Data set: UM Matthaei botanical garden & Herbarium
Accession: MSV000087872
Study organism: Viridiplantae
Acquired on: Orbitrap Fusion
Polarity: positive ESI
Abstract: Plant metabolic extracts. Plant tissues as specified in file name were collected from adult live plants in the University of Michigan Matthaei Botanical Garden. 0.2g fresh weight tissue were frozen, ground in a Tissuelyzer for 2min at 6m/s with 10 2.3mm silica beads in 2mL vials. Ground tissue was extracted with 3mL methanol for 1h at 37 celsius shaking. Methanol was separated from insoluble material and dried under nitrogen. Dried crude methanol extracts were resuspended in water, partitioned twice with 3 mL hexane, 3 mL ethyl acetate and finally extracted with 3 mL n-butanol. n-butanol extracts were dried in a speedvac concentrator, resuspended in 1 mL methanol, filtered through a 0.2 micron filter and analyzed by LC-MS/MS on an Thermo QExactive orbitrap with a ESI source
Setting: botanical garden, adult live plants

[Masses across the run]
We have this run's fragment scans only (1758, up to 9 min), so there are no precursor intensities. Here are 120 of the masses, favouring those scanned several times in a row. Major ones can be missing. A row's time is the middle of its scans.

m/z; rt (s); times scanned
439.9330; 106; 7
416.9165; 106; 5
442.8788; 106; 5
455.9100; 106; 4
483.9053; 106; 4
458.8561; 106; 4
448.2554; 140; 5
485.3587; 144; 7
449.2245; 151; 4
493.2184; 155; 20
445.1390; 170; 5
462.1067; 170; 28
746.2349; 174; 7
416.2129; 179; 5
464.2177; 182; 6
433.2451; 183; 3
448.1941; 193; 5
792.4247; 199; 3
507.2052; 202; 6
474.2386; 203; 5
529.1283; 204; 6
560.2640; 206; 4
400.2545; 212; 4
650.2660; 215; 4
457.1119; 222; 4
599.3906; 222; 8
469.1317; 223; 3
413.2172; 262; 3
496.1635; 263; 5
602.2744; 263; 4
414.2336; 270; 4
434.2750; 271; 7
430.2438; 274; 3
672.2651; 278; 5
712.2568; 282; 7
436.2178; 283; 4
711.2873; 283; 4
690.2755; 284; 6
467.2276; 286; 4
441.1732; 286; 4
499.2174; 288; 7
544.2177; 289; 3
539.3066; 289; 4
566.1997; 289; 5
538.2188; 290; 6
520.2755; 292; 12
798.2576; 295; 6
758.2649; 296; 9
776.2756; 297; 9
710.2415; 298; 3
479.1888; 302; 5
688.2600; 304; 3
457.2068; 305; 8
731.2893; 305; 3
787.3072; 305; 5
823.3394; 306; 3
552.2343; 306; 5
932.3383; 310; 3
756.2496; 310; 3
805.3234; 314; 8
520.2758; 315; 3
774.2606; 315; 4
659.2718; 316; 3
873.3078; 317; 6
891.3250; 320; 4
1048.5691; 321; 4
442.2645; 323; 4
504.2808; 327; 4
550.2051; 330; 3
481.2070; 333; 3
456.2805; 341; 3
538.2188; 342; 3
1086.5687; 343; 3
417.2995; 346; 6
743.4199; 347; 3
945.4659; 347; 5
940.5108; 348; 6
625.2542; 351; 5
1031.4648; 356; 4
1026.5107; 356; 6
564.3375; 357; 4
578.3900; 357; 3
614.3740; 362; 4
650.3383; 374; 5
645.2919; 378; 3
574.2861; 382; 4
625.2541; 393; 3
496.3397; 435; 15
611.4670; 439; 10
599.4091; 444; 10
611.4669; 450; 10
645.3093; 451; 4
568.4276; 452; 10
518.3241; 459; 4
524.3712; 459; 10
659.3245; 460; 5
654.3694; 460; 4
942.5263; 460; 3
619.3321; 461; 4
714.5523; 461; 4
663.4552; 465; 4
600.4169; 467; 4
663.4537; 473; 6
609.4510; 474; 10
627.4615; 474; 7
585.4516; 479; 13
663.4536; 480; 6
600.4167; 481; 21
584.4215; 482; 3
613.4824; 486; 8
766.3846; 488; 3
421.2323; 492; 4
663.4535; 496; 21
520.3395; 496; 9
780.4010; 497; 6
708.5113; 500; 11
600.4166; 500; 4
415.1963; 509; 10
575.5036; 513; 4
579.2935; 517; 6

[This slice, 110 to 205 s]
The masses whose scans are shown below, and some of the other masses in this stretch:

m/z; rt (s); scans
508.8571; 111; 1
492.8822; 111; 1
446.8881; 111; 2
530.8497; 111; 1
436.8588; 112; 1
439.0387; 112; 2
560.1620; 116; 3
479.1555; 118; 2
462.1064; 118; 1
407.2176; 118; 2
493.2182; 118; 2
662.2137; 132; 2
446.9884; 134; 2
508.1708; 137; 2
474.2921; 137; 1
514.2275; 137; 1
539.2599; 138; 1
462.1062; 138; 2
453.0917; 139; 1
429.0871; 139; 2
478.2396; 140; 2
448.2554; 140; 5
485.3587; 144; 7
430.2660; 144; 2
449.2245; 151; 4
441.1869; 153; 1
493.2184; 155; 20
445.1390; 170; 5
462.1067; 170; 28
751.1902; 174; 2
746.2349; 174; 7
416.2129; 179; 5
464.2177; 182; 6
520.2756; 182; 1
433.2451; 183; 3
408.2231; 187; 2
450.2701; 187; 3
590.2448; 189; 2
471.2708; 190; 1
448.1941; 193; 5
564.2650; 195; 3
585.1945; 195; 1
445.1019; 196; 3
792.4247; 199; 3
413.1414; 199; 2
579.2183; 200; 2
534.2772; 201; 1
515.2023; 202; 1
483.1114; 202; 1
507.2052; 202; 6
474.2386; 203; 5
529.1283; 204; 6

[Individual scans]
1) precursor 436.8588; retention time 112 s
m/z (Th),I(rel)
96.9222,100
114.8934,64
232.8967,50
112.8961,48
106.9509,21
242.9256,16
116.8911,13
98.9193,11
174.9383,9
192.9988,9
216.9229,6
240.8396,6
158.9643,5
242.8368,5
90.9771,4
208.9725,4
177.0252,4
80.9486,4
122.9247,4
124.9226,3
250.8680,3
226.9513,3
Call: Likely inorganic or metal-containing ion.

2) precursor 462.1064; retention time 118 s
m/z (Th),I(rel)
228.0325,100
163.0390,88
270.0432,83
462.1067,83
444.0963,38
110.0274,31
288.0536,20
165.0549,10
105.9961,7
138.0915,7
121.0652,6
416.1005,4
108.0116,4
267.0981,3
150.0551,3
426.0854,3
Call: Ion formula C18H24NO11S+; adduct and structure open.
Peaks: 105.9961: C2H4NO2S+; 108.0116: C2H6NO2S+; 110.0274: C2H8NO2S+; 121.0652: C8H9O+; 138.0915: C8H12NO+; 163.0390: C9H7O3+; 165.0549: C9H9O3+; 228.0325: C9H10NO4S+; 270.0432: C11H12NO5S+; 288.0536: C11H14NO6S+; 416.1005: C17H22NO9S+; 444.0963: C18H22NO10S+; 462.1067: C18H24NO11S+ (precursor)

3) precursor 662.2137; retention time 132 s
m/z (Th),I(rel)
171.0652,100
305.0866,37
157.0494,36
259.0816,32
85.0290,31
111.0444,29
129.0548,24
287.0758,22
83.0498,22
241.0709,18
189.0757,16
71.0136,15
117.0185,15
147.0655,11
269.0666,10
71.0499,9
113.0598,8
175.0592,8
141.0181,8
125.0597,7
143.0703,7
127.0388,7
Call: Likely formula C24H36O20 ([M+NH4]+, ion C24H40NO20+). Likely class: Organooxygen compounds.
Peaks: 71.0136: C3H3O2+; 71.0499: C4H7O+; 83.0498: C5H7O+; 85.0290: C4H5O2+; 111.0444: C6H7O2+; 113.0598: C6H9O2+; 117.0185: C4H5O4+; 125.0597: C7H9O2+; 127.0388: C6H7O3+; 129.0548: C6H9O3+; 141.0181: C6H5O4+; 143.0703: C7H11O3+; 147.0655: C6H11O4+; 157.0494: C7H9O4+; 171.0652: C8H11O4+; 189.0757: C8H13O5+; 241.0709: C11H13O6+; 259.0816: C11H15O7+; 269.0666: C12H13O7+; 287.0758: C12H15O8+; 305.0866: C12H17O9+

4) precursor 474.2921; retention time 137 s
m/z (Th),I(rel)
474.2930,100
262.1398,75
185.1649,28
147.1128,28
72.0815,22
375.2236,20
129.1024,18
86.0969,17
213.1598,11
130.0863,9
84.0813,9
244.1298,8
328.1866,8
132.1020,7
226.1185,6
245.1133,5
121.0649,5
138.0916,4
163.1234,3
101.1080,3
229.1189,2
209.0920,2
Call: Likely formula C21H39N5O7 ([M+H]+, ion C21H40N5O7+). Likely class: Polypeptides.
Peaks: 72.0815: C4H10N+; 84.0813: C5H10N+; 86.0969: C5H12N+; 121.0649: C8H9O+; 129.1024: C6H13N2O+; 130.0863: C6H12NO2+; 132.1020: C6H14NO2+; 138.0916: C8H12NO+; 147.1128: C6H15N2O2+; 185.1649: C10H21N2O+; 213.1598: C11H21N2O2+; 226.1185: C10H16N3O3+; 244.1298: C10H18N3O4+; 245.1133: C10H17N2O5+; 262.1398: C10H20N3O5+; 328.1866: C15H26N3O5+; 375.2236: C16H31N4O6+; 474.2930: C21H40N5O7+ (precursor)

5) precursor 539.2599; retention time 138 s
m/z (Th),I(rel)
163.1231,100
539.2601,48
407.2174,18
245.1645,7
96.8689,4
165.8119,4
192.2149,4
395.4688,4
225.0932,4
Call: Precursor loses C5H8O4 to 407.2174. By mass alone: 163.1231 C10H15N2+. Formula candidates: C26H39N2O10+ 0.43.

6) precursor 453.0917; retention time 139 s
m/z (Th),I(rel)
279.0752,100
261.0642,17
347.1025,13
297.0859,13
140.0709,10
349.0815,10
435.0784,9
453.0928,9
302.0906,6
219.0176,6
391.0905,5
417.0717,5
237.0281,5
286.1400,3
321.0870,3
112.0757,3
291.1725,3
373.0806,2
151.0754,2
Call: Ion C15H14FN8O8+; neutral C15H13FN8O8, RDBE 13; structure open.
Peaks: 140.0709: C7H10NO2+; 279.0752: C9H8FN8O2+; 297.0859: C9H10FN8O3+; 347.1025: C13H12FN8O3+; 349.0815: C12H10FN8O4+; 391.0905: C14H12FN8O5+; 417.0717: C15H10FN8O6+; 453.0928: C15H14FN8O8+ (precursor)

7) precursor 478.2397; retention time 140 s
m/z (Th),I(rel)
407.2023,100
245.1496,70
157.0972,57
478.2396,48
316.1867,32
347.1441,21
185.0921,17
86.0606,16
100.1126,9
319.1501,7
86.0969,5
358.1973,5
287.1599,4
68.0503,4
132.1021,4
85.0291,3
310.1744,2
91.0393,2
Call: Likely formula C20H35N3O10 ([M+H]+, ion C20H36N3O10+). Likely class: Carboxylic acids and derivatives.
Peaks: 68.0503: C4H6N+; 86.0606: C4H8NO+; 86.0969: C5H12N+; 100.1126: C6H14N+; 157.0972: C7H13N2O2+; 185.0921: C8H13N2O3+; 245.1496: C11H21N2O4+; 287.1599: C13H23N2O5+; 316.1867: C14H26N3O5+; 319.1501: C13H23N2O7+; 358.1973: C16H28N3O6+; 407.2023: C17H31N2O9+; 478.2396: C20H36N3O10+ (precursor)

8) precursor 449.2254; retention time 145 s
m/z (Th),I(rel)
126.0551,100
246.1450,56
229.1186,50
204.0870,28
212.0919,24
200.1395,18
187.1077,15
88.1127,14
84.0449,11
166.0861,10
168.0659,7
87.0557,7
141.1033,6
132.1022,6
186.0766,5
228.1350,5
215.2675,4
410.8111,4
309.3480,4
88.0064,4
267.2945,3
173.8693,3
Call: Ion formula C18H33N4O9+; adduct and structure open.
Peaks: 84.0449: C4H6NO+; 87.0557: C3H7N2O+; 88.1127: C5H14N+; 126.0551: C6H8NO2+; 132.1022: C6H14NO2+; 141.1033: C7H13N2O+; 166.0861: C9H12NO2+; 168.0659: C8H10NO3+; 186.0766: C8H12NO4+; 187.1077: C8H15N2O3+; 200.1395: C9H18N3O2+; 204.0870: C8H14NO5+; 212.0919: C10H14NO4+; 228.1350: C10H18N3O3+; 229.1186: C10H17N2O4+; 246.1450: C10H20N3O4+

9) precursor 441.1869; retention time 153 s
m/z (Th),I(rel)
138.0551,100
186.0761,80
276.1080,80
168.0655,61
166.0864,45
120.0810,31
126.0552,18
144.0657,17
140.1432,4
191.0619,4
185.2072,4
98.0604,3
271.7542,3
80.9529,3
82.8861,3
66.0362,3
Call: Likely formula C20H28N2O9 ([M+H]+, ion C20H29N2O9+).
Peaks: 120.0810: C8H10N+; 126.0552: C6H8NO2+; 138.0551: C7H8NO2+; 140.1432: C9H18N+; 144.0657: C6H10NO3+; 166.0864: C9H12NO2+; 168.0655: C8H10NO3+; 186.0761: C8H12NO4+; 276.1080: C11H18NO7+

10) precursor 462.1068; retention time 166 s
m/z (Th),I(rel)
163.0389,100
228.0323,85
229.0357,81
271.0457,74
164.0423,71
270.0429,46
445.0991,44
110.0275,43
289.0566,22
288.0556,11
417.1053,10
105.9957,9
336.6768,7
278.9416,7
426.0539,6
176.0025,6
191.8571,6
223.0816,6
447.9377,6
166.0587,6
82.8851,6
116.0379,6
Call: Likely formula C18H23NO11S ([M+H]+, ion C18H24NO11S+). This scan alone may not settle the call.
Peaks: 105.9957: C2H4NO2S+; 110.0275: C2H8NO2S+; 163.0389: C9H7O3+; 223.0816: C8H15O7+; 228.0323: C9H10NO4S+; 270.0429: C11H12NO5S+; 271.0457: C11H11O8+; 288.0556: C7H14NO11+; 289.0566: C11H13O9+

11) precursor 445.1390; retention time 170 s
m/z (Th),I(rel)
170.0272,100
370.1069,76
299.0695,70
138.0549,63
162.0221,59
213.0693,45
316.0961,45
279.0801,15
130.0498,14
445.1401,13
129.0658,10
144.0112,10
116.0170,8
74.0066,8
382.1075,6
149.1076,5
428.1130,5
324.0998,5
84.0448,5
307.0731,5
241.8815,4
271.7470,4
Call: Likely formula C17H24N4O8S ([M+H]+, ion C17H25N4O8S+). Likely class: Carboxylic acids and derivatives.
Chance of each structure for C17H24N4O8S [M+H]+: 15% NC(CCC(=O)NC(CSCCCN1C(=O)C=CC1=O)C(=O)NCC(=O)O)C(=O)O (in silico); 3% CC1=CC(=O)N(CCSCC(NC(=O)CCC(N)C(=O)O)C(=O)NCC(=O)O)C1=O (in silico); 82% something else
Peaks: 74.0066: C2H4NS+; 84.0448: C4H6NO+; 116.0170: C4H6NOS+; 129.0658: C5H9N2O2+; 130.0498: C5H8NO3+; 138.0549: C7H8NO2+; 144.0112: C5H6NO2S+; 149.1076: C9H13N2+; 162.0221: C5H8NO3S+; 170.0272: C7H8NO2S+; 279.0801: C13H15N2O3S+; 299.0695: C12H15N2O5S+; 316.0961: C12H18N3O5S+; 370.1069: C15H20N3O6S+; 382.1075: C16H20N3O6S+; 428.1130: C17H22N3O8S+; 445.1401: C17H25N4O8S+ (precursor)

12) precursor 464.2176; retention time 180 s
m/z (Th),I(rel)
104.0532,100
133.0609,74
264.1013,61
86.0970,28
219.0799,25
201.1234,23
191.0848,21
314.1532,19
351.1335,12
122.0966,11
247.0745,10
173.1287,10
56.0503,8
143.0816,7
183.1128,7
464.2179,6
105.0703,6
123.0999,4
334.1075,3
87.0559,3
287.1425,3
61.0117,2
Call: Likely formula C18H33N5O7S ([M+H]+, ion C18H34N5O7S+). Likely class: Polypeptides.
Chance of each structure for C18H33N5O7S [M+H]+: 13% CCC(C)C(N)C(=O)NC(CO)C(=O)NC(CCSC)C(=O)NC(CC(N)=O)C(=O)O (in silico); 87% something else
Peaks: 56.0503: C3H6N+; 86.0970: C5H12N+; 104.0532: C4H10NS+; 105.0703: C8H9+; 122.0966: C8H12N+; 133.0609: C4H9N2O3+; 143.0816: C6H11N2O2+; 173.1287: C8H17N2O2+; 183.1128: C9H15N2O2+; 191.0848: C7H15N2O2S+; 201.1234: C9H17N2O3+; 247.0745: C9H15N2O4S+; 264.1013: C9H18N3O4S+; 314.1532: C14H24N3O3S+; 351.1335: C12H23N4O6S+; 464.2179: C18H34N5O7S+ (precursor)

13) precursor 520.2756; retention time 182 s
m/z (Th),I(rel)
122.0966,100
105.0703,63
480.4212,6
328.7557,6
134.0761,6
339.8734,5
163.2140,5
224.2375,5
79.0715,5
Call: Formula candidates: C24H42NO11+ 0.62. The first would be C24H38O11 as [M+NH4]+. If C24H42NO11+: fragments: 224.2375 C15H30N+, 105.0703 C8H9+.

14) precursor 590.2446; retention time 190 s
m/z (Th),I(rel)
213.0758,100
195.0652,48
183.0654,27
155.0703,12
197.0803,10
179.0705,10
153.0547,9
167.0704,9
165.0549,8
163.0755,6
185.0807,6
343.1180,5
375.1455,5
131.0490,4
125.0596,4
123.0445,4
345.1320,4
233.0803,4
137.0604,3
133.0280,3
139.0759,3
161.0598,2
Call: Likely formula C26H36O14 ([M+NH4]+, ion C26H40NO14+). Likely class: Lignan glycosides.
Peaks: 125.0596: C7H9O2+; 131.0490: C9H7O+; 153.0547: C8H9O3+; 155.0703: C8H11O3+; 163.0755: C10H11O2+; 165.0549: C9H9O3+; 167.0704: C9H11O3+; 179.0705: C10H11O3+; 183.0654: C9H11O4+; 185.0807: C9H13O4+; 195.0652: C10H11O4+; 197.0803: C10H13O4+; 213.0758: C10H13O5+

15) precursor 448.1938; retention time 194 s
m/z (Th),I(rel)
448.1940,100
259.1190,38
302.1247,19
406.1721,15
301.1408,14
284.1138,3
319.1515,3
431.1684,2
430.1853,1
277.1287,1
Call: Likely formula C19H25N7O6 ([M+H]+, ion C19H26N7O6+). Likely class: Carboxylic acids and derivatives.
Chance of each structure for C19H25N7O6 [M+H]+: 13% NC1=NC2NCC(CNc3ccc(C(=O)NC(CCC(=O)O)C(=O)O)cc3)NC2C(=O)N1; 3% NC1(CNc2ccc(C(=O)NC(CCC(=O)O)C(=O)O)cc2)NC(=O)C2=C(NCCN2)N1; 84% something else
Peaks: 259.1190: C13H15N4O2+; 302.1247: C14H16N5O3+; 319.1515: C14H19N6O3+; 406.1721: C18H24N5O6+; 431.1684: C19H23N6O6+; 448.1940: C19H26N7O6+ (precursor)

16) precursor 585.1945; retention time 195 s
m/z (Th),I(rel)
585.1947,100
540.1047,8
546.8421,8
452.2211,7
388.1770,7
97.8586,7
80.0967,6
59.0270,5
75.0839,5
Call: Ion formula C25H38KO13+; adduct and structure open. This ion alone may not settle the call.

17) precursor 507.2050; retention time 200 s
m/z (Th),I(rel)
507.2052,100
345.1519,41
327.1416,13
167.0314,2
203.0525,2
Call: Likely formula C20H36O13 ([M+Na]+, ion C20H36NaO13+).
Peaks: 167.0314: C6H8NaO4+; 327.1416: C14H24NaO7+; 345.1519: C14H26NaO8+; 507.2052: C20H36NaO13+ (precursor)

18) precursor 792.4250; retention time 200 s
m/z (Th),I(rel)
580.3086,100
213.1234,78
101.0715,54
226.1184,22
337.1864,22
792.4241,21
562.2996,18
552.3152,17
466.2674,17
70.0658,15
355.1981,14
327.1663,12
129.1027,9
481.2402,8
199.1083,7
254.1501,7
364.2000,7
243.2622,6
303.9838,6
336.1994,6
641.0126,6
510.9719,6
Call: Likely formula C36H57N9O11 ([M+H]+, ion C36H58N9O11+).
Peaks: 70.0658: C4H8N+; 101.0715: C4H9N2O+; 129.1027: C6H13N2O+; 199.1083: C9H15N2O3+; 213.1234: C10H17N2O3+; 226.1184: C10H16N3O3+; 254.1501: C12H20N3O3+; 336.1994: C11H26N7O5+; 337.1864: C15H29O8+; 355.1981: C16H27N4O5+; 364.2000: C18H22N9+; 552.3152: C25H42N7O7+; 580.3086: C26H42N7O8+; 792.4241: C36H58N9O11+ (precursor)

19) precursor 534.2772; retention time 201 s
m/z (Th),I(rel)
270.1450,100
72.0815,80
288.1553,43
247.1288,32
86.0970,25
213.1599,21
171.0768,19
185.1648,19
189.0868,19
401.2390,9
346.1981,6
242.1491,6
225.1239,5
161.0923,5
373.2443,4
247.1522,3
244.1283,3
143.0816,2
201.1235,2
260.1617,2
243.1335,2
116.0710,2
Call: Likely formula C22H39N5O10 ([M+H]+, ion C22H40N5O10+). Likely class: Carboxylic acids and derivatives.
Chance of each structure for C22H39N5O10 [M+H]+: 11% CC(C)CC(NC(=O)C(NC(=O)C(NC(=O)C(N)CO)C(C)O)C(C)C)C(=O)NC(CC(=O)O)C(=O)O (in silico); 89% something else
Peaks: 72.0815: C4H10N+; 86.0970: C5H12N+; 161.0923: C6H13N2O3+; 171.0768: C7H11N2O3+; 185.1648: C10H21N2O+; 189.0868: C7H13N2O4+; 213.1599: C11H21N2O2+; 225.1239: C11H17N2O3+; 247.1288: C10H19N2O5+; 270.1450: C12H20N3O4+; 288.1553: C12H22N3O5+; 346.1981: C15H28N3O6+; 373.2443: C17H33N4O5+

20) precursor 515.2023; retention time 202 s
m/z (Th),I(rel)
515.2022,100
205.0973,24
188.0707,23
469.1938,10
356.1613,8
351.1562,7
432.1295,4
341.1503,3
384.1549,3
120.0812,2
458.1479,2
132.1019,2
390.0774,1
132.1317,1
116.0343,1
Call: Ion formula C26H31N2O9+; adduct and structure open.
Peaks: 116.0343: C4H6NO3+; 120.0812: C8H10N+; 132.1019: C6H14NO2+; 188.0707: C11H10NO2+; 205.0973: C11H13N2O2+; 341.1503: C19H21N2O4+; 351.1562: C17H23N2O6+; 356.1613: C21H24O5+•; 432.1295: C21H22NO9+; 515.2022: C26H31N2O9+ (precursor)

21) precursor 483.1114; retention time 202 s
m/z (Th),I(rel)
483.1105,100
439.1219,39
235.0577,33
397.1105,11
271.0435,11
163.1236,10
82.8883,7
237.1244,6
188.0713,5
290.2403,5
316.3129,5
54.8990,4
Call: Likely formula C19H24O13 ([M+Na]+, ion C19H24NaO13+).
Peaks: 235.0577: C10H12NaO5+; 237.1244: C15H18NaO+; 271.0435: C9H12NaO8+; 397.1105: C16H22NaO10+; 439.1219: C18H24NaO11+; 483.1105: C19H24NaO13+ (precursor)

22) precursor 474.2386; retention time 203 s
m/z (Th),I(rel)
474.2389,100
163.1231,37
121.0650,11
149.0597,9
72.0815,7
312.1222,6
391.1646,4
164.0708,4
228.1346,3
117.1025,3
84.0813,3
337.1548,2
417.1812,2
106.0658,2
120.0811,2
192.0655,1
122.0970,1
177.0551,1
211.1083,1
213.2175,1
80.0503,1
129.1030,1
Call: By mass alone: 163.1231 C10H15N2+, 121.0650 C8H9O+, 117.1025 C5H13N2O+, 84.0813 C5H10N+.

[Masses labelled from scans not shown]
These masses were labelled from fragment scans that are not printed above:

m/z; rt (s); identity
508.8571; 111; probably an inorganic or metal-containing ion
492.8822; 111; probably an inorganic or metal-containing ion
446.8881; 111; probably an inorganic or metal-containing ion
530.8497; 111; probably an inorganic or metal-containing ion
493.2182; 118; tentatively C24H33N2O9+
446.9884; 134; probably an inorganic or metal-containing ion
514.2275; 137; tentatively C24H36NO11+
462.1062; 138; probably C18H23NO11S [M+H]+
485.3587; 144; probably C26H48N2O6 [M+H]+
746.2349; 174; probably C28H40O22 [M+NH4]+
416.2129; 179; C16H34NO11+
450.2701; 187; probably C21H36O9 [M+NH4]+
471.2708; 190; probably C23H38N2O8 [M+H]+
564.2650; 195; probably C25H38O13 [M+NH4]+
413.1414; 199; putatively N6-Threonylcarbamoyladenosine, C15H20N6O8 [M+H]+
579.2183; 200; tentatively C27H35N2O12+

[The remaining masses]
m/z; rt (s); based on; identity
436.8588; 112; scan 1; probably an inorganic or metal-containing ion
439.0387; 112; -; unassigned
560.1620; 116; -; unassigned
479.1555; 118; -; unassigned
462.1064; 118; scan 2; C18H24NO11S+
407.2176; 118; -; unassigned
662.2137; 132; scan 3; probably C24H36O20 [M+NH4]+
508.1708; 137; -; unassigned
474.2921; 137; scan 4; probably C21H39N5O7 [M+H]+
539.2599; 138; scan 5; unassigned
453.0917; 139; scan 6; C15H14FN8O8+
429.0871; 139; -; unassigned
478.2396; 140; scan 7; probably C20H35N3O10 [M+H]+
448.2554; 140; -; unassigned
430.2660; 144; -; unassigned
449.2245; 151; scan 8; C18H33N4O9+
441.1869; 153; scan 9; probably C20H28N2O9 [M+H]+
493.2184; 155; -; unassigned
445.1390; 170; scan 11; probably C17H24N4O8S [M+H]+
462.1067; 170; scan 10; probably C18H23NO11S [M+H]+
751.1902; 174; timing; probably [M+Na]+ of the molecule that gives 746.2349 (C28H40O22)
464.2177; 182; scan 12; probably C18H33N5O7S [M+H]+
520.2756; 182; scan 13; unassigned
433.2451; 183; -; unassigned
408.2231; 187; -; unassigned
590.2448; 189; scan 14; probably C26H36O14 [M+NH4]+
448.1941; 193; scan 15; probably C19H25N7O6 [M+H]+
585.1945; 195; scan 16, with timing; probably [M+K]+ of the molecule that gives 564.2650 (C25H38O13)
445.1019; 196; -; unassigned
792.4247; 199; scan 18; probably C36H57N9O11 [M+H]+
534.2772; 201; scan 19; probably C22H39N5O10 [M+H]+
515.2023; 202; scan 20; C26H31N2O9+
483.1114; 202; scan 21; probably C19H24O13 [M+Na]+
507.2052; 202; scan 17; probably C20H36O13 [M+Na]+
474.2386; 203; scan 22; unassigned
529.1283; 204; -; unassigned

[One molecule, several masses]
- At 174 s, 2 masses probably come from one molecule, C28H40O22: 746.2349 [M+NH4]+ and 751.1902 [M+Na]+.
- At 195 s, 2 masses probably come from one molecule, C25H38O13: 564.2650 [M+NH4]+ and 585.1945 [M+K]+.